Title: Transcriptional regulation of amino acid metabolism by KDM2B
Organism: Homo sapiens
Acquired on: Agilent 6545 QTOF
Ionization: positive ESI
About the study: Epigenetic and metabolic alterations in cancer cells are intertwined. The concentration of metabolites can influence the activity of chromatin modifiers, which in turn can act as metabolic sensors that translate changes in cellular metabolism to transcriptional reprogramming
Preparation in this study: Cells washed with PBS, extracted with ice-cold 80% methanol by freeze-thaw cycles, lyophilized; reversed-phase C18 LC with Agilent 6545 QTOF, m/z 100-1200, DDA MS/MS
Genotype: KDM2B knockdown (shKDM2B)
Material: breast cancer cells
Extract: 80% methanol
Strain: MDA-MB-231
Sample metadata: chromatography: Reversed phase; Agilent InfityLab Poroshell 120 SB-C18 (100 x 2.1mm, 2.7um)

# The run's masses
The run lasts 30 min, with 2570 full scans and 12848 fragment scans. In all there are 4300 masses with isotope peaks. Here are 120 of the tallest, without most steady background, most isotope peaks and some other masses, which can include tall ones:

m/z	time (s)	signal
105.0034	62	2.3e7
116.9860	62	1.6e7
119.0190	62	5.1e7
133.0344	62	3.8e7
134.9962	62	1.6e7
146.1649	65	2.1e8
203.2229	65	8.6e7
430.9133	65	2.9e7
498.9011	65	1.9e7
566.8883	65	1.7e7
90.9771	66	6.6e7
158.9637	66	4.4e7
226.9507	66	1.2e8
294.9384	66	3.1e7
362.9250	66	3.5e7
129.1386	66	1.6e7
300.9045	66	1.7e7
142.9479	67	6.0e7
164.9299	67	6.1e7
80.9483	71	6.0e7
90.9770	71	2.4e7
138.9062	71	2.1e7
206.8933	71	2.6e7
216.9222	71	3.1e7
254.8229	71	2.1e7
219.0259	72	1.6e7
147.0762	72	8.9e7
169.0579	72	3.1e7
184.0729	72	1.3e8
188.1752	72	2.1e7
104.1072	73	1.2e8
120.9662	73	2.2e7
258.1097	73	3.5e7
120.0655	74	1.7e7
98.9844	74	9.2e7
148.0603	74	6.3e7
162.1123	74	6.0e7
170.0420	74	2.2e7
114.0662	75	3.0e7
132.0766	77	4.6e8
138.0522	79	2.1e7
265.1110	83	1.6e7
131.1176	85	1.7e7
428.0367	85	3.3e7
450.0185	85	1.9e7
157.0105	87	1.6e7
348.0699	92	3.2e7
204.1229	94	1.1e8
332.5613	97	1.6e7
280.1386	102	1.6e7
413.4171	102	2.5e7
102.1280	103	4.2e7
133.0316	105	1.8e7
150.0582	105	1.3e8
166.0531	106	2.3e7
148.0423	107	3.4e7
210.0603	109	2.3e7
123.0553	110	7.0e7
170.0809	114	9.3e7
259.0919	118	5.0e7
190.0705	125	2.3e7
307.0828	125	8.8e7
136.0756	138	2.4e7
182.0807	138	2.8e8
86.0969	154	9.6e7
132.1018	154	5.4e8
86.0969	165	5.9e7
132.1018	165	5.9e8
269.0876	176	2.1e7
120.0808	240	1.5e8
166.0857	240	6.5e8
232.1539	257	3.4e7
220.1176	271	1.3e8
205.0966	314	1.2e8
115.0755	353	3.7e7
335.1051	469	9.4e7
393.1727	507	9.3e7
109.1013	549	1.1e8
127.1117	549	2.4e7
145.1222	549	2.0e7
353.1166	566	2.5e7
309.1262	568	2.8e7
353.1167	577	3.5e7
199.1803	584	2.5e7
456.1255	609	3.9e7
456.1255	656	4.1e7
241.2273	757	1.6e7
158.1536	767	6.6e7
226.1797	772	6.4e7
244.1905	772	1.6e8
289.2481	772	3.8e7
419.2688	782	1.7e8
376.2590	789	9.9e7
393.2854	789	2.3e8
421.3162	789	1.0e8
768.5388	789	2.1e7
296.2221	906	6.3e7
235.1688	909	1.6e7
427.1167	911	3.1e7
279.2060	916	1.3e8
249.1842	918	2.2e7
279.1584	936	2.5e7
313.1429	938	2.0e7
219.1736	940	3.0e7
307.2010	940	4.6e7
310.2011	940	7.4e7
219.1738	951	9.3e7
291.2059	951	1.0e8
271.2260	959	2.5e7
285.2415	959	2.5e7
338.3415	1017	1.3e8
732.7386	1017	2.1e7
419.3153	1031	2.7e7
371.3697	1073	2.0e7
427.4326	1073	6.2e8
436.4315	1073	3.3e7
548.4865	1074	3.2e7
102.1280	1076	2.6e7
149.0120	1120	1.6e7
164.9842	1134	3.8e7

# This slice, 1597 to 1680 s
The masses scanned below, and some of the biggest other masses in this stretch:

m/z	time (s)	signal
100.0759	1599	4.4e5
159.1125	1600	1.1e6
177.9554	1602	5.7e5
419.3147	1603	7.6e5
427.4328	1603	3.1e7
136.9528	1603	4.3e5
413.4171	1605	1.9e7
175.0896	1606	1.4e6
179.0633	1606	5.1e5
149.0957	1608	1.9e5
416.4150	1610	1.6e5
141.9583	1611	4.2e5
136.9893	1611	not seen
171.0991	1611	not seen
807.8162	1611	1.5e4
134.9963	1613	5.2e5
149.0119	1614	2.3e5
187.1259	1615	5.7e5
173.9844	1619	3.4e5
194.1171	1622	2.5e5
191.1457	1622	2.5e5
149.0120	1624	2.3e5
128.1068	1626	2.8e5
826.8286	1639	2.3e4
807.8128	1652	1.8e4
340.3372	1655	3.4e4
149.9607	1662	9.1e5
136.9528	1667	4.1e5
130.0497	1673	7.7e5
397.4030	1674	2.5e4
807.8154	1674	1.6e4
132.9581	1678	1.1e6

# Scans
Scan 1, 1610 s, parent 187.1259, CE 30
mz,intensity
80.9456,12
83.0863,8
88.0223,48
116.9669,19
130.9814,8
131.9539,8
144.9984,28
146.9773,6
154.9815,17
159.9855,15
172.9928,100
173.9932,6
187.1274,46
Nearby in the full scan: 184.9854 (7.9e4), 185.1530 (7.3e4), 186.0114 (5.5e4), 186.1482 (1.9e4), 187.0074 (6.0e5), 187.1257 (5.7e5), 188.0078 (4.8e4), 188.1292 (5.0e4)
Likely formula C9H18N2S ([M+H]+, ion C9H19N2S+). Some main peaks are unassigned, so the spectrum may be mixed. The spectrum may be mixed.

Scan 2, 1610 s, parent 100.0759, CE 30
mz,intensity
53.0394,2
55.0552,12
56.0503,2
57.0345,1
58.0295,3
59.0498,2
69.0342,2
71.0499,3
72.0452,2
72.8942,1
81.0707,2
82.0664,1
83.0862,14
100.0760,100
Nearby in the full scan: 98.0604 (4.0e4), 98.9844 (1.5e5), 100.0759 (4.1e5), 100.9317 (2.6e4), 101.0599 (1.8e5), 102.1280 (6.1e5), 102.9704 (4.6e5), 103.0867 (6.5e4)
Ion formula probably C5H10NO+.
Assigned peaks:
100.0760 C5H10NO+ precursor
82.0664 C5H8N+
72.0452 C3H6NO+
71.0499 C4H7O+
69.0342 C4H5O+
59.0498 C3H7O+
58.0295 C2H4NO+
57.0345 C3H5O+
56.0503 C3H6N+
55.0552 C4H7+
53.0394 C4H5+

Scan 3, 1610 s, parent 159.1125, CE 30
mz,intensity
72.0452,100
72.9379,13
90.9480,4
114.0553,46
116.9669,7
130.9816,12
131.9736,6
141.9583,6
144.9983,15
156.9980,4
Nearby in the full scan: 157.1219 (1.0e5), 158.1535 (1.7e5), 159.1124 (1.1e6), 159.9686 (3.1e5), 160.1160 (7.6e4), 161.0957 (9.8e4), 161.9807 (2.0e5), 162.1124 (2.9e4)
[M+H]+ of C7H14N2O2; a weak lead is N,N-dimethylmorpholine-4-carboxamide, CN(C)C(=O)N1CCOCC1 or something close to it.
Possible structures for C7H14N2O2 [M+H]+ (probability):
N,N-dimethylmorpholine-4-carboxamide, CN(C)C(=O)N1CCOCC1: 48%
something else: 52%
Assigned peaks:
114.0553 C5H8NO2+
72.0452 C3H6NO+

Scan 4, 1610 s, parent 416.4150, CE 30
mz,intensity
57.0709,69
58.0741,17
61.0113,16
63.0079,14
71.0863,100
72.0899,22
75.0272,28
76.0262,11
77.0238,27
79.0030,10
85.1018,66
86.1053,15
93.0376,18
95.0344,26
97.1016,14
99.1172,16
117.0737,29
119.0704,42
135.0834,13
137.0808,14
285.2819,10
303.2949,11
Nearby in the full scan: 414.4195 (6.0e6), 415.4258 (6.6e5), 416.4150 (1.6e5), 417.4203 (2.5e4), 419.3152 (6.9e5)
Fragments with one fitting formula: 119.0704 C5H11O3+, 99.1172 C7H15+, 97.1016 C7H13+, 85.1018 C6H13+, 77.0238 C2H5O3+, 71.0863 C5H11+. No confident formula. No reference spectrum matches.

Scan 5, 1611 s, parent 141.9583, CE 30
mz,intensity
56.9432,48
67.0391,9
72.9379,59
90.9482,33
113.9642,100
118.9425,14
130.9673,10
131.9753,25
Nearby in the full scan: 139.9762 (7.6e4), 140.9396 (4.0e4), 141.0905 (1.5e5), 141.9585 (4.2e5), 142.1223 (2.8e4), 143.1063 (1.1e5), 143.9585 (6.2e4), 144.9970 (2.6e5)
Reads as inorganic or metal-containing ion.

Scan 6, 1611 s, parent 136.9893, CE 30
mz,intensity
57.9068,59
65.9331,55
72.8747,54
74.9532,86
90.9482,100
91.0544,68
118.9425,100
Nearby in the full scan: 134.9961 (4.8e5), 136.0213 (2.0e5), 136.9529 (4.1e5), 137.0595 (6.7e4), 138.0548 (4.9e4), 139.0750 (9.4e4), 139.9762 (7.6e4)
Reads as inorganic or metal-containing ion.

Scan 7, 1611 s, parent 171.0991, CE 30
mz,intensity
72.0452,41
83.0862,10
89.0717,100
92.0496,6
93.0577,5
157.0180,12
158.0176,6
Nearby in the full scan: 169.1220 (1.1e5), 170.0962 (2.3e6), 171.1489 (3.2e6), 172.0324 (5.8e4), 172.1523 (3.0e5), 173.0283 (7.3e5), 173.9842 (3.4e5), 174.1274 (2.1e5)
Ion formula probably C12H12N+. What was isolated is the M+1 isotope of that ion.

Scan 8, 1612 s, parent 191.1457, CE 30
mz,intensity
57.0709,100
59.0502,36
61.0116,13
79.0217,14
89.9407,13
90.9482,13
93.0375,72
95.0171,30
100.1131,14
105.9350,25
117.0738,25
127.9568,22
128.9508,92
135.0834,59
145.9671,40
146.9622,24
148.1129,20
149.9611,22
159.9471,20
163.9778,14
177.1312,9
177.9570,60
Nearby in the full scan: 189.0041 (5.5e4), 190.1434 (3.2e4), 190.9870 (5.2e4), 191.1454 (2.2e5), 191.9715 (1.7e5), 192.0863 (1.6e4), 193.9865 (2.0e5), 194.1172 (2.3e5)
Mass differences fit C4H8 to 135.0834. No confident formula. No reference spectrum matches.

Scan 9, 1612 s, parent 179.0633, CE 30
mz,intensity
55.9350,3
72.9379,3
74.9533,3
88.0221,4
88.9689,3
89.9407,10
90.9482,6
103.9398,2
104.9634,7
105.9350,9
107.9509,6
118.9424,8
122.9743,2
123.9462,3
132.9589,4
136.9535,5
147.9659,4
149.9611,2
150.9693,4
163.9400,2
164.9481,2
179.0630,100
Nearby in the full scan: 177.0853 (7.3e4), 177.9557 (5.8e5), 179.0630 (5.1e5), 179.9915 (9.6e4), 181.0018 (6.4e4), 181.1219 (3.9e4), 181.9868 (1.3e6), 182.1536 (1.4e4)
Reads as inorganic or metal-containing ion.

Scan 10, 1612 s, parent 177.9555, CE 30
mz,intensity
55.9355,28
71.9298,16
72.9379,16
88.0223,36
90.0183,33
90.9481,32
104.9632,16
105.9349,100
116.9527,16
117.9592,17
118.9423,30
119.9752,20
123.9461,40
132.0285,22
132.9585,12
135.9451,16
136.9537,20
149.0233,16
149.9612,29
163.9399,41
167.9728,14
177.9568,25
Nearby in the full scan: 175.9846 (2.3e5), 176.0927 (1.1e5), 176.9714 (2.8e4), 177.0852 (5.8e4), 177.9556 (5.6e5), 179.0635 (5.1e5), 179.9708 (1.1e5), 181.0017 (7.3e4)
Reads as inorganic or metal-containing ion.

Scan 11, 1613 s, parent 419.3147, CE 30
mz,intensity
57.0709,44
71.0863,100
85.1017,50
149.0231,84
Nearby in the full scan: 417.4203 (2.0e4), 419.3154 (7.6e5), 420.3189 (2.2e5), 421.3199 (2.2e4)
Fragments with one fitting formula: 85.1017 C6H13+, 71.0863 C5H11+. No confident formula. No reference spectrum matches.

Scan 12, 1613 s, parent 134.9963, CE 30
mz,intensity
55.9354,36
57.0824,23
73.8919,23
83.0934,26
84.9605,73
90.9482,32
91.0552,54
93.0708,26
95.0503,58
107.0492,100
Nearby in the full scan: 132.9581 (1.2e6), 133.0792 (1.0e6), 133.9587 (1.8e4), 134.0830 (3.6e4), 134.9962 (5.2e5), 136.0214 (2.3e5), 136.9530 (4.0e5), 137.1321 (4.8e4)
No confident formula. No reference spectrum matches.

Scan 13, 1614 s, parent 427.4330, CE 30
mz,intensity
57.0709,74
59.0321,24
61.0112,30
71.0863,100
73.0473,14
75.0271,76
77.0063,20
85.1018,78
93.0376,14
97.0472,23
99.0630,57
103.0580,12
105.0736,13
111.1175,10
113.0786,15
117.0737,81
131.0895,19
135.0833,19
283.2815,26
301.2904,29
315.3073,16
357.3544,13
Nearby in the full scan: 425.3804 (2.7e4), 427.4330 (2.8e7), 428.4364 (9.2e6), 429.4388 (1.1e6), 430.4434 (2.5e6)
Fragments with one fitting formula: 111.1175 C8H15+, 85.1018 C6H13+, 71.0863 C5H11+. No confident formula. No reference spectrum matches.

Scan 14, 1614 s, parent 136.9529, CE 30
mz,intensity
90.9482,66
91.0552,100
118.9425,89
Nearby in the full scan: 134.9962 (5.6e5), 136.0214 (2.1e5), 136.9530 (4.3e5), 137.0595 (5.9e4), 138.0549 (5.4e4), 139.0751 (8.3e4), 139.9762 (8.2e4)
Reads as iron adduct ion (FeCH5O4+). A better scan would help confirm this.

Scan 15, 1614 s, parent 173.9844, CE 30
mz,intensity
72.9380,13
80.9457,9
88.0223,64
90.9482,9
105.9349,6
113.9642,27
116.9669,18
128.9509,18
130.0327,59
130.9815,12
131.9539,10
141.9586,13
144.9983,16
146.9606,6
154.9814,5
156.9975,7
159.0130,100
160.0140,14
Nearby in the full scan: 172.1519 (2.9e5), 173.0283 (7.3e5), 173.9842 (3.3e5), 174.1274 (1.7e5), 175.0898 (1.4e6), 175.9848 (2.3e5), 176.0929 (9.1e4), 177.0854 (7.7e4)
Reads as inorganic or metal-containing ion.

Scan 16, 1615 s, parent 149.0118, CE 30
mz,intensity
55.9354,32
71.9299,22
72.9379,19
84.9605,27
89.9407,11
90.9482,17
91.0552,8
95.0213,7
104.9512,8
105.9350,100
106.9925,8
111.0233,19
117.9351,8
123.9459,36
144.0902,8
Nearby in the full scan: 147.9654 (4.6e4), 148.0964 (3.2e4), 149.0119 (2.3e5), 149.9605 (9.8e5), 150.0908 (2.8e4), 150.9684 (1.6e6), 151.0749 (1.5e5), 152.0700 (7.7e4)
Reads as inorganic or metal-containing ion.

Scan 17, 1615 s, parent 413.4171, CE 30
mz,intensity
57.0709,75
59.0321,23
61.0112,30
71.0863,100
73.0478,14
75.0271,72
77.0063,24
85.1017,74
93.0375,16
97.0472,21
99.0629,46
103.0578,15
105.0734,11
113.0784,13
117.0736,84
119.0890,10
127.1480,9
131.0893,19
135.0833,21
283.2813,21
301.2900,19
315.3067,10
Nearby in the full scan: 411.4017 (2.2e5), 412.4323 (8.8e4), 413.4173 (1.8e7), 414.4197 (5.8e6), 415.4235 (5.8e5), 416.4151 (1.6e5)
Fragments with one fitting formula: 127.1480 C9H19+, 85.1017 C6H13+, 71.0863 C5H11+. No confident formula. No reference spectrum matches.

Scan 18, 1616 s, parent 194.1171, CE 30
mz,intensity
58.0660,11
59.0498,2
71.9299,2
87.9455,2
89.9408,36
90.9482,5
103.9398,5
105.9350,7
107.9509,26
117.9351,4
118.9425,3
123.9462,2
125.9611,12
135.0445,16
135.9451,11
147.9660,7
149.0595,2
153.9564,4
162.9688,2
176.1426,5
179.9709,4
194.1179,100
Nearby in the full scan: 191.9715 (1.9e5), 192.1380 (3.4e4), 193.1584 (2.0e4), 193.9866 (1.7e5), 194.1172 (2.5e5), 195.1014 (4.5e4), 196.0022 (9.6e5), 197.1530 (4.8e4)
Ion formula probably C11H16NO2+.

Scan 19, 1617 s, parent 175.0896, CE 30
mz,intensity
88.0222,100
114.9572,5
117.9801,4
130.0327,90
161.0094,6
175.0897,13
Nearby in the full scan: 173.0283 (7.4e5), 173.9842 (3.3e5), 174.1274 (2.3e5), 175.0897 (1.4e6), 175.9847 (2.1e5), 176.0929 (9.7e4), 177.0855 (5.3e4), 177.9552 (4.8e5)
Likely formula C7H14N2OS ([M+H]+, ion C7H15N2OS+).
Possible structures for C7H14N2OS [M+H]+ (probability):
N,N-dimethylmorpholine-4-carbothioamide, CN(C)C(=S)N1CCOCC1: 36%
something else: 64%
Assigned peaks:
175.0897 C7H15N2OS+ precursor
130.0327 C5H8NOS+
88.0222 C3H6NS+

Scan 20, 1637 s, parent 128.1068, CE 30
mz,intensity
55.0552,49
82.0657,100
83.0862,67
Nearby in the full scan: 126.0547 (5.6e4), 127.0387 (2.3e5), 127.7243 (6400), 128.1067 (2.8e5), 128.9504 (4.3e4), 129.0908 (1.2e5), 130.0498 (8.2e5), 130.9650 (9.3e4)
Likely formula C7H13NO ([M+H]+, ion C7H14NO+).
Possible structures for C7H13NO [M+H]+ (probability):
N-Cyclohexylformamide, O=CNC1CCCCC1: 48%
Cyclohexanecarboxamide, NC(=O)C1CCCCC1: 21%
something else: 31%
Assigned peaks:
83.0862 C6H11+
82.0657 C5H8N+
55.0552 C4H7+

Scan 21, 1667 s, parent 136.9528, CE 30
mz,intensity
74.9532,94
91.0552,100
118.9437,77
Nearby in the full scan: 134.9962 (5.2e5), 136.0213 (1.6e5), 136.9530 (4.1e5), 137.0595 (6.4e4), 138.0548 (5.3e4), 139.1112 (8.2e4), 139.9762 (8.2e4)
Reads as iron adduct ion (FeCH5O4+). A better scan would help confirm this.

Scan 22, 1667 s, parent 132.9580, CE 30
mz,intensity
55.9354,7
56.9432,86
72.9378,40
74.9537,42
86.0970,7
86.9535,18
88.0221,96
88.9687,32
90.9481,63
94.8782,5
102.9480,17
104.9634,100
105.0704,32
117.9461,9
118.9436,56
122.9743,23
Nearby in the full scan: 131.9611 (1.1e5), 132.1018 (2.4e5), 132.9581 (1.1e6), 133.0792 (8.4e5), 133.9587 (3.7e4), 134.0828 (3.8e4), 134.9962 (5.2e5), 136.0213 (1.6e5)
Reads as inorganic or metal-containing ion.

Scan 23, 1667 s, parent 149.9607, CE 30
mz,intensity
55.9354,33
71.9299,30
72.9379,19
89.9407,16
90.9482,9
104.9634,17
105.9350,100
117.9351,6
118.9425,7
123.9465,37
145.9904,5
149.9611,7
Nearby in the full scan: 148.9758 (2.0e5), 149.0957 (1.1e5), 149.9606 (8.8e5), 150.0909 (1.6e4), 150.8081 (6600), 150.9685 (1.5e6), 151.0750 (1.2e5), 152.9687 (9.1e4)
Reads as inorganic or metal-containing ion.

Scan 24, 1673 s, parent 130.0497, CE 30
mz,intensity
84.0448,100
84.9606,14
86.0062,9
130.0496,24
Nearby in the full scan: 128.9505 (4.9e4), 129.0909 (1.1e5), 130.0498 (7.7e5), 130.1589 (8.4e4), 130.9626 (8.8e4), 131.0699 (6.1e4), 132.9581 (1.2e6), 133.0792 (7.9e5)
Ion formula C5H8NO3+; adduct and structure open. Class: Carboxylic acids and derivatives.
Assigned peaks:
130.0496 C5H8NO3+ precursor
84.0448 C4H6NO+

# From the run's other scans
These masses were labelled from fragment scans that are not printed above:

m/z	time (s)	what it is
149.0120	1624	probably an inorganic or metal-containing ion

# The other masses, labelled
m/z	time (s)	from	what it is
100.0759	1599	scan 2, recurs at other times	tentatively C5H10NO+ (perhaps background, or a peak's tail)
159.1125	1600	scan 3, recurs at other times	tentatively N,N-dimethylmorpholine-4-carboxamide or an isomer, C7H14N2O2 [M+H]+ (perhaps background, or a peak's tail)
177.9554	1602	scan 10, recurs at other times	probably an inorganic or metal-containing ion (perhaps background, or a peak's tail)
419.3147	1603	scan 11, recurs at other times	not assigned (perhaps background, or a peak's tail)
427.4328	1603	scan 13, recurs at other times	not assigned (perhaps background, or a peak's tail)
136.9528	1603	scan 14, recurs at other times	probably an iron adduct ion (perhaps background, or a peak's tail)
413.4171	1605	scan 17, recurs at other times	not assigned (perhaps background, or a peak's tail)
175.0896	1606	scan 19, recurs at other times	probably C7H14N2OS [M+H]+ (perhaps background, or a peak's tail)
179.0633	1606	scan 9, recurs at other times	probably an inorganic or metal-containing ion (perhaps background, or a peak's tail)
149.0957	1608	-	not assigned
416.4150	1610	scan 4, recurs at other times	not assigned (perhaps background, or a peak's tail)
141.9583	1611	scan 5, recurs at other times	probably an inorganic or metal-containing ion (perhaps background, or a peak's tail)
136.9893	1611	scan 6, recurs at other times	probably an inorganic or metal-containing ion (not in the survey scan, so doubtful) (perhaps background, or a peak's tail)
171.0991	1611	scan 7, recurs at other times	perhaps an isotope peak of C12H12N+ (not in the survey scan, so doubtful) (perhaps background, or a peak's tail)
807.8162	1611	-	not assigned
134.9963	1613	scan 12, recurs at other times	not assigned (perhaps background, or a peak's tail)
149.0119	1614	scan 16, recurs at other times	probably an inorganic or metal-containing ion (perhaps background, or a peak's tail)
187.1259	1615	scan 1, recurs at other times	probably C9H18N2S [M+H]+ (the spectrum may be mixed) (perhaps background, or a peak's tail)
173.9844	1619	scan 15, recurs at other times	probably an inorganic or metal-containing ion (perhaps background, or a peak's tail)
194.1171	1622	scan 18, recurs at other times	tentatively C11H16NO2+ (perhaps background, or a peak's tail)
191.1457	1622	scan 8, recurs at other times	not assigned (perhaps background, or a peak's tail)
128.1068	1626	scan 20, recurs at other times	probably C7H13NO [M+H]+ (perhaps background, or a peak's tail)
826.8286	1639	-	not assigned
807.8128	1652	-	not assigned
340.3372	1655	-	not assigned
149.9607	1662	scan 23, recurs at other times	probably an inorganic or metal-containing ion (perhaps background, or a peak's tail)
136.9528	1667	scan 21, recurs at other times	probably an iron adduct ion (perhaps background, or a peak's tail)
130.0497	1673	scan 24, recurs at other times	C5H8NO3+ (perhaps background, or a peak's tail)
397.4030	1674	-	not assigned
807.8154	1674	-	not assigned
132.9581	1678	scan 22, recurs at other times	probably an inorganic or metal-containing ion (perhaps background, or a peak's tail)